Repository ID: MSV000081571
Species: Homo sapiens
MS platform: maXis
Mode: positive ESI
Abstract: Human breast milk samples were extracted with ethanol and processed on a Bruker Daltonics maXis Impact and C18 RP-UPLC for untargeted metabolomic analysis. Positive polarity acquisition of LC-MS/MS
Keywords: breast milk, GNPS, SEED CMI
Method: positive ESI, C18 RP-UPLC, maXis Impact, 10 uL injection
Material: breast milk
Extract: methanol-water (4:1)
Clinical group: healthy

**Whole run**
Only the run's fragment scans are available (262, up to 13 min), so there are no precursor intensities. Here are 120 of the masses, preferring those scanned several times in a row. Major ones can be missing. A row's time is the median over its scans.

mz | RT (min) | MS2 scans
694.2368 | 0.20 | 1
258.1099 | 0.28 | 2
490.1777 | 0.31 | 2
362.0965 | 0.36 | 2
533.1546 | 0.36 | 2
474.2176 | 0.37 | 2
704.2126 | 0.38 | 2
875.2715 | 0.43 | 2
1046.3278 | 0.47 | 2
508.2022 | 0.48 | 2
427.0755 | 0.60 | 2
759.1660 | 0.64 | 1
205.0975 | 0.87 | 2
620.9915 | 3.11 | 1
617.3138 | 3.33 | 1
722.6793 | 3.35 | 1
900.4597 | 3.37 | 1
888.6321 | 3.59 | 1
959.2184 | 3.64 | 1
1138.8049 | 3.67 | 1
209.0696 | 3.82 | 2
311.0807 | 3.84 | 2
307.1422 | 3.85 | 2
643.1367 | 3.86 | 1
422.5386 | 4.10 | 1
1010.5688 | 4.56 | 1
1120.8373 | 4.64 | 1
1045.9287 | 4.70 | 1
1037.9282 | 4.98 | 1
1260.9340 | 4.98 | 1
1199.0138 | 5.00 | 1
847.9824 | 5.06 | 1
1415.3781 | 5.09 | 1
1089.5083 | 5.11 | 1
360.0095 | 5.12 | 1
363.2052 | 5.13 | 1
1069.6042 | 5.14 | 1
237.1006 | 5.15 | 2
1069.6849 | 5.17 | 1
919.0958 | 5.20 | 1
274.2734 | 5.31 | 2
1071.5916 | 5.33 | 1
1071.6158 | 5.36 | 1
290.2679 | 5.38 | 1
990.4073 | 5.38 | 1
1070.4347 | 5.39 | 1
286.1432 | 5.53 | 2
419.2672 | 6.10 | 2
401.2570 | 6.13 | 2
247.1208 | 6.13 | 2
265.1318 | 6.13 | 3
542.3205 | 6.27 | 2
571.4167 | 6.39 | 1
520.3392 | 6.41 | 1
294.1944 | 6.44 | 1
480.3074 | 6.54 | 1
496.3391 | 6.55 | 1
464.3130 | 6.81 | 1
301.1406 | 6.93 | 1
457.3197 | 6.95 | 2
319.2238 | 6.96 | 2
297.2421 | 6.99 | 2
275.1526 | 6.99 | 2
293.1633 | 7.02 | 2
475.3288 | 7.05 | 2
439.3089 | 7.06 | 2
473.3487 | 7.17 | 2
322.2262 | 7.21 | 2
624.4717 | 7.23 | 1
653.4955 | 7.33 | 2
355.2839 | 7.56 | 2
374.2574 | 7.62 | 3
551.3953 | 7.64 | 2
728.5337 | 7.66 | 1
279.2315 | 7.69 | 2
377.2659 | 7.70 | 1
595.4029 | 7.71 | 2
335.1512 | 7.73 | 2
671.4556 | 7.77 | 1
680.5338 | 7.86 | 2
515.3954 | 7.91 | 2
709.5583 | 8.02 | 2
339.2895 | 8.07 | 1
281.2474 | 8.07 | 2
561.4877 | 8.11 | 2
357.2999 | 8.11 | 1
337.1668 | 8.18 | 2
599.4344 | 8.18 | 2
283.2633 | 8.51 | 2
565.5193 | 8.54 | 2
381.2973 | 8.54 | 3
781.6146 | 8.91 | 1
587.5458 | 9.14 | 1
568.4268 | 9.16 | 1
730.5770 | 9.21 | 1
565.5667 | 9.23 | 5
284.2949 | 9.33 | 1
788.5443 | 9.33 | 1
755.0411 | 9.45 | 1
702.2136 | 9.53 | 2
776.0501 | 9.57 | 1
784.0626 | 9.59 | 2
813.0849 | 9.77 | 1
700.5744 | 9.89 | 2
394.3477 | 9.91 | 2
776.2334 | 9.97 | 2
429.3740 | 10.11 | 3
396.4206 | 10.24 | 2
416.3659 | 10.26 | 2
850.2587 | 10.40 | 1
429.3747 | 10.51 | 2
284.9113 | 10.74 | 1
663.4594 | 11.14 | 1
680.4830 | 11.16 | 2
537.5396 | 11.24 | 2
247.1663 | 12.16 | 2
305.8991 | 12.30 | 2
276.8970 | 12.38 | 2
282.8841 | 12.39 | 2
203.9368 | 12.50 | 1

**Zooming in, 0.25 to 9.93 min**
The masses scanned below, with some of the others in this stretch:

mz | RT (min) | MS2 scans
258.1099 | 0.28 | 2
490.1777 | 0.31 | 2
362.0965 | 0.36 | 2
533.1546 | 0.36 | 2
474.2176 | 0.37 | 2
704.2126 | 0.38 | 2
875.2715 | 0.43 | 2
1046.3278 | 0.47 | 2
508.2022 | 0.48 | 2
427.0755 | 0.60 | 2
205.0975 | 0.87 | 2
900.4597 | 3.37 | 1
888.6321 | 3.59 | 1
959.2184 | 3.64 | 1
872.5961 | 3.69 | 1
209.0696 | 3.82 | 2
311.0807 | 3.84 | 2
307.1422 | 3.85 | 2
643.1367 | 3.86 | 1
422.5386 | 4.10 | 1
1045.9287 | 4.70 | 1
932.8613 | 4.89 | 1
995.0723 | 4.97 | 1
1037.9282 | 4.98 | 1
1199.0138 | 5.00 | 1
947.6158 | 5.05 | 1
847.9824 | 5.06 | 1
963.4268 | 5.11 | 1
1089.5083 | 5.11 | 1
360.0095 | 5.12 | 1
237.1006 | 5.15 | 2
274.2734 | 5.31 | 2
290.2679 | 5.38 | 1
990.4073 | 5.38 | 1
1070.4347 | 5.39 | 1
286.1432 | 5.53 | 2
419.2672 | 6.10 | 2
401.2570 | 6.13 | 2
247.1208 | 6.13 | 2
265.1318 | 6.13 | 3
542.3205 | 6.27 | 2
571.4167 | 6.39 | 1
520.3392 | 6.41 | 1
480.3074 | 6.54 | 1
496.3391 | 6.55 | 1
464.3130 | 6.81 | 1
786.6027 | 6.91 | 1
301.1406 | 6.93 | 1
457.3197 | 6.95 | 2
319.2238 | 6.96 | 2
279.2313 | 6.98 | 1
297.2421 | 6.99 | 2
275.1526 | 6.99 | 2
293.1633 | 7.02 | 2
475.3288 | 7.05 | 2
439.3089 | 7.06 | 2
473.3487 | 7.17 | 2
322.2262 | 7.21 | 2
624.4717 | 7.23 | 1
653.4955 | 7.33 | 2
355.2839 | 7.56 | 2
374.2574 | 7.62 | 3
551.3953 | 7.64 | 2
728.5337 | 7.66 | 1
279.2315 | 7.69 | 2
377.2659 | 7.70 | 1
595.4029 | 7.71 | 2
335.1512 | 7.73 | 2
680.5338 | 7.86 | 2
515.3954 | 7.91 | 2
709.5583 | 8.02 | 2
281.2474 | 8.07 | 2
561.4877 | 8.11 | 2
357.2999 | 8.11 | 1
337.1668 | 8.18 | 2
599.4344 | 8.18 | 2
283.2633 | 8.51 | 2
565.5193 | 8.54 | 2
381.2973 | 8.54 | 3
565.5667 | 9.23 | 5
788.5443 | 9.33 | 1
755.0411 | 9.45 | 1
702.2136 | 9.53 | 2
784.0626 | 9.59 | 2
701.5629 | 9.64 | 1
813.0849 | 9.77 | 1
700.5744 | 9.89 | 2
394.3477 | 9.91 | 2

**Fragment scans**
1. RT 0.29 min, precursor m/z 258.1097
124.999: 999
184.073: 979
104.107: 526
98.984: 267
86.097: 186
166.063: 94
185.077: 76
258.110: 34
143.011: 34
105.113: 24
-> [M+H]+, C8H20NO6P, C[N+](C)(C)CCOP(=O)([O-])OCC(O)CO, Glycero-3-phosphocholine [level 2]. Class: Lipids and lipid-like molecules > Glycerophospholipids.
Peaks:
86.097 = C5H12N+ loss of C3H9O6P
98.984 = H4O4P+ loss of C8H17NO2
104.107 = C5H14NO+ choline
124.999 = C2H6O4P+ loss of C6H15NO2
166.063 = C5H13NO3P+ from *P(=O)([O-])OCC[N+](C)(C)C
184.073 = C5H15NO4P+ phosphocholine head group
258.110 = C8H21NO6P+ precursor

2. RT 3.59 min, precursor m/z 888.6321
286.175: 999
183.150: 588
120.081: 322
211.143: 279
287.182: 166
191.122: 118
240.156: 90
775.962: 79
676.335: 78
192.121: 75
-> Fragments with one fitting formula: 120.081 C8H10N+.

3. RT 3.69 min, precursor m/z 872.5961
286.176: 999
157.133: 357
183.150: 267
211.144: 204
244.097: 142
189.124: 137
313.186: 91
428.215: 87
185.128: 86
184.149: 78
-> Not annotated.

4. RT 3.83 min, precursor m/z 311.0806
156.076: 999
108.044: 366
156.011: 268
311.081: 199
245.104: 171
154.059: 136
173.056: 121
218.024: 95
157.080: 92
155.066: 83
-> [M+H]+ of C12H14N4O4S, probably Sulfadimethoxine, COc1cc(NS(=O)(=O)c2ccc(N)cc2)nc(OC)n1. Estimated probability 0.77. Class: Benzene and substituted derivatives.
Peaks:
108.044 = C6H6NO+
156.011 = C6H6NO2S+ from *S(=O)(=O)c1ccc(N)cc1
156.076 = C6H10N3O2+ from *Nc1cc(OC)nc(OC)n1
173.056 = C6H9N2O4+ loss of C6H6N2S
218.024 = C6H8N3O4S+ from *S(=O)(=O)Nc1cc(OC)nc(OC)n1
245.104 = C12H13N4O2+ loss of H2O2S
311.081 = C12H15N4O4S+ precursor
Ranked candidates for C12H14N4O4S [M+H]+:
Sulfadimethoxine, COc1cc(NS(=O)(=O)c2ccc(N)cc2)nc(OC)n1 0.77
sulphamoprine, COc1cc(OC)nc(NS(=O)(=O)c2ccc(N)cc2)n1 0.09
Sulfadoxine, COc1ncnc(NS(=O)(=O)c2ccc(N)cc2)c1OC 0.05
other 0.09

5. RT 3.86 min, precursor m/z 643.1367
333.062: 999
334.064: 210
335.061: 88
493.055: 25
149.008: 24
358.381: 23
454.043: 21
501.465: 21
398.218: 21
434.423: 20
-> Comes out with scan 4, and together they fit one molecule, C12H14N4O4S, as [M+H]+ there and [2M+Na]+ here. The ion is then C24H28N8NaO8S2+.

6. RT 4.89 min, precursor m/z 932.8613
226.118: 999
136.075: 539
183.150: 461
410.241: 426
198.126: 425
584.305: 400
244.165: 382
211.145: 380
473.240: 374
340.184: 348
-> Best ion formula, uncertain: C59H114NO6+. A better scan would help confirm this. Much of the strong signal is not assigned to this ion.

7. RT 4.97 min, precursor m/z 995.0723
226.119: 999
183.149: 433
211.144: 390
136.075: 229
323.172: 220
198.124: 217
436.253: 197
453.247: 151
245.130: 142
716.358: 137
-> No confident match or formula.

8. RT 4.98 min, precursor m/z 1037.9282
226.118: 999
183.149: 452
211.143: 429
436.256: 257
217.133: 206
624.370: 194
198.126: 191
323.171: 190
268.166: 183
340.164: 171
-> No annotation.

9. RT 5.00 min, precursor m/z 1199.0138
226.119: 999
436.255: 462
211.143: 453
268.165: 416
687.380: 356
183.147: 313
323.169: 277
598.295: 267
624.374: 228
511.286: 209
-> Unassigned.

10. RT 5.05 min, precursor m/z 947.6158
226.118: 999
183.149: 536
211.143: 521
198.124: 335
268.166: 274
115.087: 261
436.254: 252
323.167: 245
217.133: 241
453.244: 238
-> Fragments with one fitting formula: 115.087 C5H11N2O+.

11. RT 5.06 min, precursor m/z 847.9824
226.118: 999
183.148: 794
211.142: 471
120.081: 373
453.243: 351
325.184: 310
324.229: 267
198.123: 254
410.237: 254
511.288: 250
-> Fragments with one fitting formula: 120.081 C8H10N+.

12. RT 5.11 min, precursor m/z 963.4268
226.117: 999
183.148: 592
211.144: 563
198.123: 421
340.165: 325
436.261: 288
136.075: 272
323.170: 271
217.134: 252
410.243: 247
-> Unassigned.

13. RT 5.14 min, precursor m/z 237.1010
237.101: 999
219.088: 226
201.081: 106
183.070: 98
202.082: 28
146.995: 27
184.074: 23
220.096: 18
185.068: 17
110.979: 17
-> Best ion formula, uncertain: C15H13N2O+. A better scan would help confirm this.

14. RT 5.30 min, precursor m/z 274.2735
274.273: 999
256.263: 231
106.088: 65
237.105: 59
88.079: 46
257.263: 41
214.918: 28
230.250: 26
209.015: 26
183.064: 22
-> Composition C16H36NO2+; not identified further.

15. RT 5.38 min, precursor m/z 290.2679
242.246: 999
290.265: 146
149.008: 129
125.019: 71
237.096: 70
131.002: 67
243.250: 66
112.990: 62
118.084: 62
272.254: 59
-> Best ion formula, uncertain: C16H36NO3+. A better scan would help confirm this. Estimated probability 0.88.
Peaks:
242.246 = C15H32NO+ loss of CH4O2

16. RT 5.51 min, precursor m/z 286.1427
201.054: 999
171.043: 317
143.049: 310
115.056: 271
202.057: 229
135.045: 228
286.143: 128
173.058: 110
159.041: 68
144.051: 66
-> Composition C17H20NO3+; not identified further. A better scan would help confirm this. Estimated probability 0.98.
Peaks:
135.045 = C8H7O2+ loss of C9H13NO
143.049 = C10H7O+ loss of C7H13NO2
201.054 = C12H9O3+ loss of C5H11N
286.143 = C17H20NO3+ precursor

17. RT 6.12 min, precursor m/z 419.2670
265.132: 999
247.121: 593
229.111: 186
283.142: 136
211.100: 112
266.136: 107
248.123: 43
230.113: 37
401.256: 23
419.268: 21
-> Tentative formulas, best first: C20H40N2O5P+, score 0.14.

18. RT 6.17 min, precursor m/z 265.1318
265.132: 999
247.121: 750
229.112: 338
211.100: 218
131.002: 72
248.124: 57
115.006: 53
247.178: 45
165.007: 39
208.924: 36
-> Best ion formula, uncertain: C17H17N2O+. A better scan would help confirm this.

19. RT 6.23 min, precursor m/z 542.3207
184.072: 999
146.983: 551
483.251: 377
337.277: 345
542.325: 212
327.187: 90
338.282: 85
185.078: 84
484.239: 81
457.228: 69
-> Best ion formula, uncertain: C26H50NNaO7P+. Estimated probability 0.87. Class: Glycerophospholipids.
Peaks:
146.983 = C4H4O4P+
337.277 = C24H35N+•
542.325 = C26H50NNaO7P+ precursor

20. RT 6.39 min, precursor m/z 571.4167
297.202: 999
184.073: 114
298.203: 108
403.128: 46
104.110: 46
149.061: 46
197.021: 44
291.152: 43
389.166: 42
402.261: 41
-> Composition C30H60NaO8+; not identified further. A better scan would help confirm this.

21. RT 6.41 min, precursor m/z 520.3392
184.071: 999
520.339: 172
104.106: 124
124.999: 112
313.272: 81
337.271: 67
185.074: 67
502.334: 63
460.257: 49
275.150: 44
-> Composition C26H51NO7P+; not identified further. A better scan would help confirm this.

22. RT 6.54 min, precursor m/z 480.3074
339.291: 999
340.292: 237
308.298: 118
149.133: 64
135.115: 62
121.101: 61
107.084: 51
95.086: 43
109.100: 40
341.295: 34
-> [M+H]+ of LPE 18:1, C23H46NO7P (rule-based lipid annotation).
Peaks:
95.086 = C7H11+
121.101 = C9H13+
149.133 = C11H17+
339.291 = C21H39O3+ loss of C2H8NO4P

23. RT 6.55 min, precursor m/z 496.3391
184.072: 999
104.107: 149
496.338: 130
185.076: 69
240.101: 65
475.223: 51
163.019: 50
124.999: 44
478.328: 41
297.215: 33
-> Lipid: LPC 16:0 (C24H50NO7P, [M+H]+). The spectrum gives chain length, not branching or attachment site.
Peaks:
104.107 = C5H14NO+
124.999 = C2H6O4P+
478.328 = C24H49NO6P+ loss of H2O
496.338 = C24H51NO7P+ precursor

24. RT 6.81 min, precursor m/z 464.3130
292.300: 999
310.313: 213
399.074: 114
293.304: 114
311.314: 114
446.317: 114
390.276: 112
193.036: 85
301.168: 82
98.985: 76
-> Ion C23H47NO6P+, likely [M+H]+ of C23H46NO6P; structure open. Estimated probability 0.76. Class: Glycerophospholipids.
Peaks:
98.985 = H4O4P+
292.300 = C20H38N+ loss of C3H9O6P
390.276 = C20H41NO4P+ loss of C3H6O2

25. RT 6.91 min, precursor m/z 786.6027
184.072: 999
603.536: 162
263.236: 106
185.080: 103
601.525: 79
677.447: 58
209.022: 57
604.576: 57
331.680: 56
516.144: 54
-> [M+H]+ of PC 36:2, C44H84NO8P (rule-based lipid annotation). Only the total of carbons and double bonds is known.
Peaks:
185.080 = C9H13O4+
263.236 = C18H31O+
603.536 = C39H71O4+ loss of C5H14NO4P

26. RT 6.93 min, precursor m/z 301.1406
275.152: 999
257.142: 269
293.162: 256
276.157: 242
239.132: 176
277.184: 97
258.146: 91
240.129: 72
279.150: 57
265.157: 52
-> Composition C16H22NaO4+; not identified further. Another ion of the same compound would help confirm this. Much of the strong signal is not assigned to this ion.

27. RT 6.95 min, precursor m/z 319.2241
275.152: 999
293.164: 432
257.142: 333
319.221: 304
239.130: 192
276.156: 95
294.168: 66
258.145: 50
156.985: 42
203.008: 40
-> Composition C18H32NaO3+; not identified further. Another ion of the same compound would help confirm this. Much of the strong signal is not assigned to this ion.

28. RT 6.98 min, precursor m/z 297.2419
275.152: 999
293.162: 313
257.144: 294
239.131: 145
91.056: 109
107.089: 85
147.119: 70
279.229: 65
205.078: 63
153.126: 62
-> Composition C18H33O3+; not identified further. A better scan would help confirm this. Much of the strong signal is not assigned to this ion.

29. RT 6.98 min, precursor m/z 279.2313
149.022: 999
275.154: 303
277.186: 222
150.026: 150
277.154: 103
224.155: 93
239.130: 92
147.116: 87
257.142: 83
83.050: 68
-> Best ion formula, uncertain: C18H31O2+. A better scan would help confirm this. Much of the strong signal is not assigned to this ion.

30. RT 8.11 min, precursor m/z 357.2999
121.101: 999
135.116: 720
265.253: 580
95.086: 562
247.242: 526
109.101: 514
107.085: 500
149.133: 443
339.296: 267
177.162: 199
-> Ion C21H41O4+, likely [M+H]+ of C21H40O4; structure open. Estimated probability 0.96. Class: Glycerolipids.
Peaks:
95.086 = C7H11+
107.085 = C8H11+
109.101 = C8H13+
121.101 = C9H13+
149.133 = C11H17+
247.242 = C18H31+
265.253 = C18H33O+ loss of C3H8O3

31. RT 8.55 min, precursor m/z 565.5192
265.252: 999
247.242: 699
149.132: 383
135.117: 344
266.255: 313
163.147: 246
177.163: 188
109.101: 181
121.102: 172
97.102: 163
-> Composition C36H69O4+; not identified further. Estimated probability 1.00. Class: Fatty Acyls.
Peaks:
109.101 = C8H13+
121.102 = C9H13+
135.117 = C10H15+
149.132 = C11H17+
247.242 = C18H31+
265.252 = C18H33O+

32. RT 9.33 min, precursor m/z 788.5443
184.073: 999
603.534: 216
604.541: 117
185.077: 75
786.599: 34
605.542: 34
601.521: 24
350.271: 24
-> Ion C42H79NO10P+, likely [M+H]+ of C42H78NO10P; structure open. Estimated probability 0.99. Class: Glycerophospholipids.
Peaks:
184.073 = C5H15NO4P+
603.534 = C39H71O4+ loss of C3H8NO6P
604.541 = C35H75NO4P+ loss of C7H4O6

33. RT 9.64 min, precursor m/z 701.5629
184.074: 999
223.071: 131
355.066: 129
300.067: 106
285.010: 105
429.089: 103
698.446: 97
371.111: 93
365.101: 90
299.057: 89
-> sphingomyelin; SM 34:2;O2; C39H77N2O6P; [M+H]+. Sum composition; the individual chains are not resolved.
Peaks:
184.074 = C5H15NO4P+

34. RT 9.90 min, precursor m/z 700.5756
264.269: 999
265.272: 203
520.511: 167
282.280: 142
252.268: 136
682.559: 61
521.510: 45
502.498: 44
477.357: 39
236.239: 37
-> Fragments are those of a hexosylceramide. Mass fits HexCer 18:1;O2/16:0, C40H77NO8, as [M+H]+. Double-bond positions are not determined.
Peaks:
252.268 = C17H34N+
264.269 = C18H34N+
282.280 = C18H36NO+
502.498 = C34H64NO+ loss of C6H14O7
521.510 = C38H65+
682.559 = C40H76NO7+ loss of H2O

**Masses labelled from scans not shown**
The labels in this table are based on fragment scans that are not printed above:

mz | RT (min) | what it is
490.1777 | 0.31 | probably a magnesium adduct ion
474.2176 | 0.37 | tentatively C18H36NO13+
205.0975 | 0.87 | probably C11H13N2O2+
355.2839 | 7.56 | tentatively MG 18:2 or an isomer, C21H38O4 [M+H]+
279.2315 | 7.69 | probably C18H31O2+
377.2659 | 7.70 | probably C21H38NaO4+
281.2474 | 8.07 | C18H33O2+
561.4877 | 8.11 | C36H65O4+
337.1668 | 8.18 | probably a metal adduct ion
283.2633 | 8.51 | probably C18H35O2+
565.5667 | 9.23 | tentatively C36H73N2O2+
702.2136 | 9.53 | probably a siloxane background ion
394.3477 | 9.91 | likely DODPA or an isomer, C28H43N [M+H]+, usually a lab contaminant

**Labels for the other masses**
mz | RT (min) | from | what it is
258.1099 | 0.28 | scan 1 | putatively Glycero-3-phosphocholine, C8H20NO6P [M+H]+
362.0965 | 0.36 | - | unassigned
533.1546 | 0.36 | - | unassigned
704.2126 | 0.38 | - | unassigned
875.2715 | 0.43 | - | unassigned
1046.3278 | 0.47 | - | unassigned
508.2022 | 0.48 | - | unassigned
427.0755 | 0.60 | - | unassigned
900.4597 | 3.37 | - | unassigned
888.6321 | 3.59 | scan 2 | unassigned
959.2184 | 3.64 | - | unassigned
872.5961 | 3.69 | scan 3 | unassigned
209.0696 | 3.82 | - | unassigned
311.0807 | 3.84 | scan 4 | likely Sulfadimethoxine, C12H14N4O4S [M+H]+, often an added standard
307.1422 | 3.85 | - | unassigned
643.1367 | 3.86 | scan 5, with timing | probably [2M+Na]+ of the molecule that gives 311.0807 (likely Sulfadimethoxine), often an added standard
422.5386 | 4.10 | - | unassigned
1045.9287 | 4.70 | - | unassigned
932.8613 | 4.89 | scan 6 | tentatively C59H114NO6+ (the spectrum may be mixed)
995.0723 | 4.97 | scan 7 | unassigned
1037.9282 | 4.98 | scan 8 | unassigned
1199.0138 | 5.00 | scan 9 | unassigned
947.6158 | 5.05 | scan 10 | unassigned
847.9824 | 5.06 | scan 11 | unassigned
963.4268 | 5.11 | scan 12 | unassigned
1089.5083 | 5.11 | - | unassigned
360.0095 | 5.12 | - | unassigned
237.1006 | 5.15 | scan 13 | tentatively C15H13N2O+
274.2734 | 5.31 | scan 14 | probably C16H36NO2+
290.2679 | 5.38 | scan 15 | tentatively C16H36NO3+
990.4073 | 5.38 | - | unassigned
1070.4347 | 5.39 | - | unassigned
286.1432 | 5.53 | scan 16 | probably C17H20NO3+
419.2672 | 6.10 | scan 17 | unassigned
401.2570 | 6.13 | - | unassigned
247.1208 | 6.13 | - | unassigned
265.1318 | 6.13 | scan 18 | tentatively C17H17N2O+
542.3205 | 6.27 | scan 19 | tentatively C26H50NNaO7P+
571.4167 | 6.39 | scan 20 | probably C30H60NaO8+
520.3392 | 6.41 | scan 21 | probably C26H51NO7P+
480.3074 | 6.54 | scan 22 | LPE 18:1, C23H46NO7P [M+H]+
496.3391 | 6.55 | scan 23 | LPC 16:0, C24H50NO7P [M+H]+
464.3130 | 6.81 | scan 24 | probably C23H46NO6P [M+H]+
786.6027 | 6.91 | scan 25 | PC 36:2, C44H84NO8P [M+H]+
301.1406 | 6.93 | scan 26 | probably C16H22NaO4+ (the spectrum may be mixed)
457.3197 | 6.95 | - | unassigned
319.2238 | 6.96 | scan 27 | probably C18H32NaO3+ (the spectrum may be mixed)
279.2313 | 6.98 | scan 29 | tentatively C18H31O2+ (the spectrum may be mixed)
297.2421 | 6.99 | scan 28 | probably C18H33O3+ (the spectrum may be mixed)
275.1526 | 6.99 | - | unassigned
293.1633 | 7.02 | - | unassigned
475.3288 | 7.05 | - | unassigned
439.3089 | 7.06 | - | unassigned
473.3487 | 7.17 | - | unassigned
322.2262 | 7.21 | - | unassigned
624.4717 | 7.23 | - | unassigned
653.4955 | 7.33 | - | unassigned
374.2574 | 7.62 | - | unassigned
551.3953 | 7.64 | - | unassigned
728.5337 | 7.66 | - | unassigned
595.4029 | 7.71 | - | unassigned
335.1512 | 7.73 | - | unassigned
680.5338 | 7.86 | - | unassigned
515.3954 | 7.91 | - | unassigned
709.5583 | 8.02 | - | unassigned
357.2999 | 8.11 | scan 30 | probably C21H40O4 [M+H]+
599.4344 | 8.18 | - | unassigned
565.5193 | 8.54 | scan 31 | C36H69O4+
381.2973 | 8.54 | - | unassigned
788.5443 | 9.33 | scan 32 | probably C42H78NO10P [M+H]+
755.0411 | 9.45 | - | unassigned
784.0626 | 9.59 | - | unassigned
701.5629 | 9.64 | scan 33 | SM 34:2;O2, C39H77N2O6P [M+H]+
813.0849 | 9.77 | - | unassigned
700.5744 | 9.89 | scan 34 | HexCer 18:1;O2/16:0, C40H77NO8 [M+H]+

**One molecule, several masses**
- At 3.84 min, 2 masses probably come from one molecule, likely Sulfadimethoxine (C12H14N4O4S), often an added standard: 311.0807 [M+H]+ and 643.1367 [2M+Na]+.